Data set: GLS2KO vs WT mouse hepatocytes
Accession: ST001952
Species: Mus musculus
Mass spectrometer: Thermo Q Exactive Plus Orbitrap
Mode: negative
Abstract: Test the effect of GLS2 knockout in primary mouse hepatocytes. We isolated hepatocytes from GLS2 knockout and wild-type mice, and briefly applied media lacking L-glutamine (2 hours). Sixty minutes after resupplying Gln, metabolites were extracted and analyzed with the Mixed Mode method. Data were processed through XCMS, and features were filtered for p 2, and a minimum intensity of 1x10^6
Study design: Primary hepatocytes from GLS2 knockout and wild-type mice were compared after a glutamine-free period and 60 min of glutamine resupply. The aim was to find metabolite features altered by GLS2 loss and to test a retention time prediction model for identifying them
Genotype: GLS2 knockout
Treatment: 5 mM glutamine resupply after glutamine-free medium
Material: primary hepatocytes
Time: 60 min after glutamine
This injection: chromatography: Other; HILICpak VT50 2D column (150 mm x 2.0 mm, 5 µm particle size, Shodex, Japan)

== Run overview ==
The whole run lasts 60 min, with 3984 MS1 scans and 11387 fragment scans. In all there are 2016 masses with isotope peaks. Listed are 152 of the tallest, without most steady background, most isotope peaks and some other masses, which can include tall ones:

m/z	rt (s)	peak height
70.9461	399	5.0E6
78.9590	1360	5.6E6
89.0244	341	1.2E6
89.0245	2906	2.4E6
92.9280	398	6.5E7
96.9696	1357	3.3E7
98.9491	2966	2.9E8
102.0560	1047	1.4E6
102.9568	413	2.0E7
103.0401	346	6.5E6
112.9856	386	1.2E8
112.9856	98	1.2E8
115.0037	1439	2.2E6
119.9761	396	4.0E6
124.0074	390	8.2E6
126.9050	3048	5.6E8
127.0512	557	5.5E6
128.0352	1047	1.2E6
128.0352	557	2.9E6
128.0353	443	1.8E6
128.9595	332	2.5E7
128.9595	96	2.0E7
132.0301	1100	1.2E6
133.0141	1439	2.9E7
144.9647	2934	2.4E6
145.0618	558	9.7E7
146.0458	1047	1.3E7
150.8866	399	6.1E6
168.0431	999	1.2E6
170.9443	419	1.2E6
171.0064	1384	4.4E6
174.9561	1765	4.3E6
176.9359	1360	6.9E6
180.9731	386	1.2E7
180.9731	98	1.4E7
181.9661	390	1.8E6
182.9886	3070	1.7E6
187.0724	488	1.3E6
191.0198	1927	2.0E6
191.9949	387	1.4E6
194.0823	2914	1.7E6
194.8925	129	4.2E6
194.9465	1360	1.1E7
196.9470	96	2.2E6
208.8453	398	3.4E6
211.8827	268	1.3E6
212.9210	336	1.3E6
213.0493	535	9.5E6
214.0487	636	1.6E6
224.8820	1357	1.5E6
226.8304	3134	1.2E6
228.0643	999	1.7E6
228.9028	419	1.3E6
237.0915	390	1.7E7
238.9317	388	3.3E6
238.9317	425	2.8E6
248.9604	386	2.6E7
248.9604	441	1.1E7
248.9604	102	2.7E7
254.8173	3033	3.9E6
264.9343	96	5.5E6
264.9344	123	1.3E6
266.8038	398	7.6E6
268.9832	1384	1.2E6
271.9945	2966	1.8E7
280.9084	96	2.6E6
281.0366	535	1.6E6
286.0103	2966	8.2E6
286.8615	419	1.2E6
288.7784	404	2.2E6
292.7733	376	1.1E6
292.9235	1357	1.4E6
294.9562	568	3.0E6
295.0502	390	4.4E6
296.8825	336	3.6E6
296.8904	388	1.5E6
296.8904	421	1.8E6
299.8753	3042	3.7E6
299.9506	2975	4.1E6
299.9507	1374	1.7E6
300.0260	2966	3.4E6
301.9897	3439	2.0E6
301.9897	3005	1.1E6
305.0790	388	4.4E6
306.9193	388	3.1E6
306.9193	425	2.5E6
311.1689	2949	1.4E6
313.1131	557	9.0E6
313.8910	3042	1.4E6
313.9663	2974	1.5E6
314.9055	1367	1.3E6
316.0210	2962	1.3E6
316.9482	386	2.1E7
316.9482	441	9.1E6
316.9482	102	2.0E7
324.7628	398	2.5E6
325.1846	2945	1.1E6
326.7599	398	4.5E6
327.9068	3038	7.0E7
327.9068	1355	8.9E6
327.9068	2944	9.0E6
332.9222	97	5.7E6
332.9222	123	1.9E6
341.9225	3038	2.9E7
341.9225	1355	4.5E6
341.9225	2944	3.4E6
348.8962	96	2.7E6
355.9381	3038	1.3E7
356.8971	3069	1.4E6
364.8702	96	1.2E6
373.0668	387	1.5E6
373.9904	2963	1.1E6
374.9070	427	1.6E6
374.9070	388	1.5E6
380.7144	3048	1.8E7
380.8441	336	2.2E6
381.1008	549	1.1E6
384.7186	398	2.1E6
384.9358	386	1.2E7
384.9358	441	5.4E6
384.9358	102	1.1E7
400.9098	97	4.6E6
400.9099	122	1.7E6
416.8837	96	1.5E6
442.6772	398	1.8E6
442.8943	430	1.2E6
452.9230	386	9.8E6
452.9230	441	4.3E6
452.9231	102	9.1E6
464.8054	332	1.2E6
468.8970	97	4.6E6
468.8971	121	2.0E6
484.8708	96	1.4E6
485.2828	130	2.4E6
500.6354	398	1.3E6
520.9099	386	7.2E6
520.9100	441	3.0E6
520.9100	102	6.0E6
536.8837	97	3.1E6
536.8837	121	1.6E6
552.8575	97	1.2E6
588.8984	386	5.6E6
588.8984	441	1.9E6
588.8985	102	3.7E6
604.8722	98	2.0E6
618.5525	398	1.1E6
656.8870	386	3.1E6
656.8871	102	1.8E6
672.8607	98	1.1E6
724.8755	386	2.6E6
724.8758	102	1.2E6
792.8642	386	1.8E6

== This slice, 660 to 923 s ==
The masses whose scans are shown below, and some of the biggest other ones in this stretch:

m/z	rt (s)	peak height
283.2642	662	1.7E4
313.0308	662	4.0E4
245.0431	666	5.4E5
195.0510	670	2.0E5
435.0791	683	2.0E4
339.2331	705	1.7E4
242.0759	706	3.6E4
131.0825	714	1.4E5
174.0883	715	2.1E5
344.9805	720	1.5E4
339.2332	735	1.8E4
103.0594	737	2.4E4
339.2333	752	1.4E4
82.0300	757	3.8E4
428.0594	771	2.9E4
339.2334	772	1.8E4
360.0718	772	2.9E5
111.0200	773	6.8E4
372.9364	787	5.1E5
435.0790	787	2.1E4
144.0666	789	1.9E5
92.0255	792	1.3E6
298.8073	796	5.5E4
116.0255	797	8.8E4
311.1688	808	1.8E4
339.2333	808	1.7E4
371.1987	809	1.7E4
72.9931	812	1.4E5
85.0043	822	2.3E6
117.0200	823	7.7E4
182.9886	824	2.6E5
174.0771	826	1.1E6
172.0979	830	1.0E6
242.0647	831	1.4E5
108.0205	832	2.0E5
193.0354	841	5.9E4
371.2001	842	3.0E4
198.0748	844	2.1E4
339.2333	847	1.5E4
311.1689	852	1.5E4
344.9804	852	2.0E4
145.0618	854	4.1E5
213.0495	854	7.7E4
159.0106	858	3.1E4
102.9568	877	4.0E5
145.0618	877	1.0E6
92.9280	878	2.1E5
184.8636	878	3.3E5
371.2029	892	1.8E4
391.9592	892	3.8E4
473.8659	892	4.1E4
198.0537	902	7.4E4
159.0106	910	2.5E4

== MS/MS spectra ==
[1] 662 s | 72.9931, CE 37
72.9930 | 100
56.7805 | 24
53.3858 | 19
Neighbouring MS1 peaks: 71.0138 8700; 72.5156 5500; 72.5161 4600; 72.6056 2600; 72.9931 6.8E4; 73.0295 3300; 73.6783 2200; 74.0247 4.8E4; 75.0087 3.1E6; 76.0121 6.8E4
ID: Best ion formula, uncertain: C2HO3-. May be an in-source fragment.

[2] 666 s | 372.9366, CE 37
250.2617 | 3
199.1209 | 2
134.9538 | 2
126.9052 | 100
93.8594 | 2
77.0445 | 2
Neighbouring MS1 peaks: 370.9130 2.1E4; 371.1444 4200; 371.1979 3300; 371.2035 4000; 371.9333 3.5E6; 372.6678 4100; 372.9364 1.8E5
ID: Reads as inorganic or metal-containing ion. (p = 0.65)

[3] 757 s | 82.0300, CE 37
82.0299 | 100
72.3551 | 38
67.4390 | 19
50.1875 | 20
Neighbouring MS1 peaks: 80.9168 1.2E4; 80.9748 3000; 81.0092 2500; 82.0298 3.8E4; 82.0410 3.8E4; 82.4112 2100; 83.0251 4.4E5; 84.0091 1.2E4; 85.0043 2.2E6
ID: Best ion formula, uncertain: C4H4NO-. Another ion of the same compound would help confirm this. The spectrum may be mixed.

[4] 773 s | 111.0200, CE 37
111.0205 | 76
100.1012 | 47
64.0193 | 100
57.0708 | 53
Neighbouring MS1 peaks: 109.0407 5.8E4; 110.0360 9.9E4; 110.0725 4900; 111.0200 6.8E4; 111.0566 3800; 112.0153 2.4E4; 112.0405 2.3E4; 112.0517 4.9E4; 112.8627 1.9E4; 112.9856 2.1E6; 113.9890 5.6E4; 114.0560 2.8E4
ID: Composition C4H3N2O2-; not identified further.

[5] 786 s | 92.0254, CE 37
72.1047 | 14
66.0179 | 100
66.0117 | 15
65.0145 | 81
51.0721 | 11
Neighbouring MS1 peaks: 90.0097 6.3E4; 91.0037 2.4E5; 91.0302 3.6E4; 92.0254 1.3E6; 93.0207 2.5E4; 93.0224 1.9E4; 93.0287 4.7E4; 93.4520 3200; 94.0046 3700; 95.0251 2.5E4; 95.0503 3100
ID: Likely formula C4H3N3 ([M-H]-, ion C4H2N3-). Much of the strong signal is not assigned to this ion.

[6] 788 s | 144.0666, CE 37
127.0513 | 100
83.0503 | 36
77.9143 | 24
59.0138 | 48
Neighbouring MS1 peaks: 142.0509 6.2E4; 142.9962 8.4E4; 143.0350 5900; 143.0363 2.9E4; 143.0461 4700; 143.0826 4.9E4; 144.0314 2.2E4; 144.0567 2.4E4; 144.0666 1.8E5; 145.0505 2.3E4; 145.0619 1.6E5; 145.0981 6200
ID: Likely formula C6H11NO3 ([M-H]-, ion C6H10NO3-). Much of the strong signal is not assigned to this ion.

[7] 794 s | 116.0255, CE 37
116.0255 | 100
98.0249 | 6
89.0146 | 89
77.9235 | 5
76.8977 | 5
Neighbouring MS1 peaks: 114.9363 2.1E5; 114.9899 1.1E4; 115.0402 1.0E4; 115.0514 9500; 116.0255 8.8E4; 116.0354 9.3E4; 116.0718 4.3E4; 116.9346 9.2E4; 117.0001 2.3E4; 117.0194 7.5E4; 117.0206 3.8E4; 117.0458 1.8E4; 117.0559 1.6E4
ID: Likely formula C6H3N3 ([M-H]-, ion C6H2N3-). (p = 0.87) The spectrum may be mixed.

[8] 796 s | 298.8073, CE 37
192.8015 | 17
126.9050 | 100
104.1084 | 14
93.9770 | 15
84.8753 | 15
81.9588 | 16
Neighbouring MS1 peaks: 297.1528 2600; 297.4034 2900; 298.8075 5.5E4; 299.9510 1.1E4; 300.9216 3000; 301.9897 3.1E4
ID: Reads as inorganic or metal-containing ion. (p = 0.65)

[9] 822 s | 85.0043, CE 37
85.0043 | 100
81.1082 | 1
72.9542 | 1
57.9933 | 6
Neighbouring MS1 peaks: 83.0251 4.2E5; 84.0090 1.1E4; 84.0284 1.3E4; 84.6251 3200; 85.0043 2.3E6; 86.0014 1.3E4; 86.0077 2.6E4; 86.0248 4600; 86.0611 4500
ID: Likely formula C2H2N2O2 ([M-H]-, ion C2HN2O2-). (p = 0.92).
Possible structures for C2H2N2O2 [M-H]- (probability): 1-cyano-N-hydroxyformamide, N#CC(=O)NO (26%); not listed (74%)
Peak formulas, by exact mass: 57.9933 CNO2- (HCN lost); 85.0043 C2HN2O2- precursor

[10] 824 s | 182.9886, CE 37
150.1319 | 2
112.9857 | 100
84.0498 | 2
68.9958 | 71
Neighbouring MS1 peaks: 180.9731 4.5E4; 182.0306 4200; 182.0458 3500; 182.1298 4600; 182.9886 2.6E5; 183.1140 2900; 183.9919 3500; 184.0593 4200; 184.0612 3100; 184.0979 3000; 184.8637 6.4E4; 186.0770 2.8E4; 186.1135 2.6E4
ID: Composition C3HF6O2-; not identified further. (p = 0.92).
Peak formulas, by exact mass: 68.9958 CF3- (C2HF3O2 lost); 112.9857 C2F3O2- (CHF3 lost)

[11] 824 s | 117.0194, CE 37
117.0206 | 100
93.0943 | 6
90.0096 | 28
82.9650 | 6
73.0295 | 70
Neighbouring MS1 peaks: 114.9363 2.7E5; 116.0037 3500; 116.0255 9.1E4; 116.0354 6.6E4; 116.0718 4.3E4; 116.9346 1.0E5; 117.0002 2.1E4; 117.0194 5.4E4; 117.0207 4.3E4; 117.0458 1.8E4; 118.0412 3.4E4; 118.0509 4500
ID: Likely formula C4H6O4 ([M-H]-, ion C4H5O4-). (p = 0.96).
Possible structures for C4H6O4 [M-H]- (probability): Succinic acid, O=C(O)CCC(=O)O (36%); Methylmalonic acid, CC(C(=O)O)C(=O)O (6%); CC(O)C(=O)C(=O)O (6%); not listed (52%)
Peak formulas, by exact mass: 73.0295 C3H5O2- (CO2 lost); 117.0206 C4H5O4- precursor

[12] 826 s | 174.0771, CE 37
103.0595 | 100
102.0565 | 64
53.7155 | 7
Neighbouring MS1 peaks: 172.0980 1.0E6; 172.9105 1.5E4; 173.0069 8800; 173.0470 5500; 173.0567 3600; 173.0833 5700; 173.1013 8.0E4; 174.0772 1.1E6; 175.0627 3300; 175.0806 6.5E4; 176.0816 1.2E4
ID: Likely formula C7H13NO4 ([M-H]-, ion C7H12NO4-). Much of the strong signal is not assigned to this ion.

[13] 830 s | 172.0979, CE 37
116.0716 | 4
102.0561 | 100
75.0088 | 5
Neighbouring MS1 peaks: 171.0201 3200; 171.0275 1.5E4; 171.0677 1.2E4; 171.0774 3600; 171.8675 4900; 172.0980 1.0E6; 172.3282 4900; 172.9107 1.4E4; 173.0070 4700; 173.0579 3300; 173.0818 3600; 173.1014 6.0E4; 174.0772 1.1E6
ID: Likely formula C8H15NO3 ([M-H]-, ion C8H14NO3-). (p = 0.98). Likely class: Carboxylic acids and derivatives.
Peak formulas, by exact mass: 75.0088 C2H3O3- (C6H11N lost); 102.0561 C4H8NO2- (C4H6O lost)

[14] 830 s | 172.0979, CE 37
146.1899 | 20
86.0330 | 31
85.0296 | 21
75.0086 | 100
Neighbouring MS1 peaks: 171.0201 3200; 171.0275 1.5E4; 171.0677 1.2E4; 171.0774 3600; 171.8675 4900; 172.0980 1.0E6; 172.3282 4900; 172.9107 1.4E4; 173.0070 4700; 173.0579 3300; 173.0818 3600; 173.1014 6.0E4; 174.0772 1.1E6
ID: Likely formula C8H15NO3 ([M-H]-, ion C8H14NO3-). (p = 0.85).
Peak formulas, by exact mass: 75.0086 C2H3O3- (C6H11N lost); 85.0296 C4H5O2- (C4H9NO lost)

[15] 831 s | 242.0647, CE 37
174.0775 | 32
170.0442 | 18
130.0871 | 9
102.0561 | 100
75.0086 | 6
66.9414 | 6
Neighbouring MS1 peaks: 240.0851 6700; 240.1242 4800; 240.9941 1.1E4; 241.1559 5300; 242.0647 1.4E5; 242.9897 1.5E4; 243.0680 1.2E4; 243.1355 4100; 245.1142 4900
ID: Likely formula C7H13NO4 ([M-H+HCOONa]-, ion C8H13NNaO6-). (p = 0.92). Likely class: Carboxylic acids and derivatives. Another ion of the same compound would help confirm this.
Peak formulas, by exact mass: 75.0086 C2H3O3- (C6H10NNaO3 lost); 102.0561 C4H8NO2- (C4H5NaO4 lost); 130.0871 C6H12NO2- (C2HNaO4 lost); 170.0442 C5H9NNaO4- (C3H4O2 lost); 174.0775 C7H12NO4- (CHNaO2 lost)

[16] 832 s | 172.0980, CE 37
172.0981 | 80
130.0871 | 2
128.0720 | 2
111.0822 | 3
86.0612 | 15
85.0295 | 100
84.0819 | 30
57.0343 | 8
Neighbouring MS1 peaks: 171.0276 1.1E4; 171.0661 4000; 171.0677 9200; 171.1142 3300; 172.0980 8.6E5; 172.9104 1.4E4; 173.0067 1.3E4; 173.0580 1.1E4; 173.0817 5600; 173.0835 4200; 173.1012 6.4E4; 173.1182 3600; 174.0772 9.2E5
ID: Likely formula C8H15NO3 ([M-H]-, ion C8H14NO3-). (p = 0.99).
Possible structures for C8H15NO3 [M-H]- (probability): CC(C)(C(=O)O)N1CCOCC1 (33%); not listed (67%)
Peak formulas, by exact mass: 57.0343 C3H5O- (C5H9NO2 lost); 84.0819 C5H10N- (C3H4O3 lost); 85.0295 C4H5O2- (C4H9NO lost); 86.0612 C4H8NO- (C4H6O2 lost); 172.0981 C8H14NO3- precursor

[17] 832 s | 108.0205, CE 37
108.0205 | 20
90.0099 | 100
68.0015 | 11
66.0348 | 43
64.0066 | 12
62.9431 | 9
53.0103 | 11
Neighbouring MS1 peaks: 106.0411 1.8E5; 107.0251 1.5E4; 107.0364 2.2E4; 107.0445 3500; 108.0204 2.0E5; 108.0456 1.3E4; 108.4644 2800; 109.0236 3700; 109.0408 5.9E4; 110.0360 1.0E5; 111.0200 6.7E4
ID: Likely formula C4H3N3O ([M-H]-, ion C4H2N3O-). (p = 0.95).
Possible structures for C4H3N3O [M-H]- (probability): 2-[amino(hydroxy)methylidene]propanedinitrile, N#CC(C#N)=C(N)O (20%); N#CCC(C#N)=NO (in silico) (11%); 2-[(hydroxyamino)methylidene]propanedinitrile, N#CC(C#N)=CNO (7%); not listed (62%)
Peak formulas, by exact mass: 64.0066 C3N2-•; 68.0015 C2N2O-•; 90.0099 C4N3- (H2O lost); 108.0205 C4H2N3O- precursor

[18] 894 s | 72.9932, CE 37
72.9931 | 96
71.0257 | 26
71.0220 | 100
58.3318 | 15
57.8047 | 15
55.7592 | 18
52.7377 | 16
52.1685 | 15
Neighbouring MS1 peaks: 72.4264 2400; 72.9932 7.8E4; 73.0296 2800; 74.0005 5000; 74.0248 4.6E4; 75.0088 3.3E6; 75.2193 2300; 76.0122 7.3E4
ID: Best ion formula, uncertain: C2HO3-. May be an in-source fragment. Much of the strong signal is not assigned to this ion.

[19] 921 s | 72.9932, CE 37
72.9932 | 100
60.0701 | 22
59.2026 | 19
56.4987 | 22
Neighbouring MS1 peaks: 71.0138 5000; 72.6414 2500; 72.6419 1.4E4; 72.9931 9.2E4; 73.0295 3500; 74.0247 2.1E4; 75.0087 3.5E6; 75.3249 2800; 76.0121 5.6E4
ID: Best ion formula, uncertain: C2HO3-. May be an in-source fragment.

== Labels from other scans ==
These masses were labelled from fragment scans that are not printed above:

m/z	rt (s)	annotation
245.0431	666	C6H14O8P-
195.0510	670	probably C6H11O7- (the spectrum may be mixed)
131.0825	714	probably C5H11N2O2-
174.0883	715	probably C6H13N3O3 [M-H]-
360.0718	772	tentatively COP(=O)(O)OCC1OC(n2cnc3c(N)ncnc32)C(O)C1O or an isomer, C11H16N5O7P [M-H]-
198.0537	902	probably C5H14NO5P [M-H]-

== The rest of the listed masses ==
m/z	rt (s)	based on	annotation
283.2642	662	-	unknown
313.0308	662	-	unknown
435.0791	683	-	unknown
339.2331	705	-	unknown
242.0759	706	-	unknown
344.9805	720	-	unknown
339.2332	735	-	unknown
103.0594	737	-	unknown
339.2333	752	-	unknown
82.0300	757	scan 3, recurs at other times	tentatively C4H4NO- (the spectrum may be mixed) (perhaps background, or a peak's tail)
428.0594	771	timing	probably [M-H+HCOONa]- of the molecule that gives 360.0718 (tentatively COP(=O)(O)OCC1OC(n2cnc3c(N)ncnc32)C(O)C1O or an isomer)
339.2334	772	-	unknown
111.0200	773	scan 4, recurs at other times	probably C4H3N2O2- (perhaps background, or a peak's tail)
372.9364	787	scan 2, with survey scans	probably an isotope peak of 371.9332
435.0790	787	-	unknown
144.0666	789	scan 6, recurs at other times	probably C6H11NO3 [M-H]- (the spectrum may be mixed) (perhaps background, or a peak's tail)
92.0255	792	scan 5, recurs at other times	probably C4H3N3 [M-H]- (the spectrum may be mixed) (perhaps background, or a peak's tail)
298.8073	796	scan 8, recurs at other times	probably an inorganic or metal-containing ion (perhaps background, or a peak's tail)
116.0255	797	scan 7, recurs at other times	probably C6H3N3 [M-H]- (the spectrum may be mixed) (perhaps background, or a peak's tail)
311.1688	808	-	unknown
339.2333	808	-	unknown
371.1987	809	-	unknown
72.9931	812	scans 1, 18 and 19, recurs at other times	tentatively C2HO3- (perhaps background, or a peak's tail)
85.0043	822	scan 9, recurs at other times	probably C2H2N2O2 [M-H]- (perhaps background, or a peak's tail)
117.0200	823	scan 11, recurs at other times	probably C4H6O4 [M-H]- (perhaps background, or a peak's tail)
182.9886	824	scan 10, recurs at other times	C3HF6O2- (perhaps background, or a peak's tail)
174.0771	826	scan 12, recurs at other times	probably C7H13NO4 [M-H]- (the spectrum may be mixed) (perhaps background, or a peak's tail)
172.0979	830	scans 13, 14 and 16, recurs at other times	probably C8H15NO3 [M-H]- (perhaps background, or a peak's tail)
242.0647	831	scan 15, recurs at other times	probably C7H13NO4 [M-H+HCOONa]- (perhaps background, or a peak's tail)
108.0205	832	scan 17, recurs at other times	probably C4H3N3O [M-H]- (perhaps background, or a peak's tail)
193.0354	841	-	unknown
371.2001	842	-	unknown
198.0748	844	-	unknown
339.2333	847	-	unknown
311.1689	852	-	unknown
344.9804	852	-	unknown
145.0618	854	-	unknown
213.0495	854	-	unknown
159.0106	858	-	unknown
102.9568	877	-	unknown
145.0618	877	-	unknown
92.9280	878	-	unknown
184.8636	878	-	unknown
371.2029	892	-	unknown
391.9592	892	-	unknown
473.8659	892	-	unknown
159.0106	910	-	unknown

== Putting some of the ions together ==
- At 772 s, 2 masses probably come from one molecule, tentatively COP(=O)(O)OCC1OC(n2cnc3c(N)ncnc32)C(O)C1O or an isomer (C11H16N5O7P): 360.0718 [M-H]- and 428.0594 [M-H+HCOONa]-.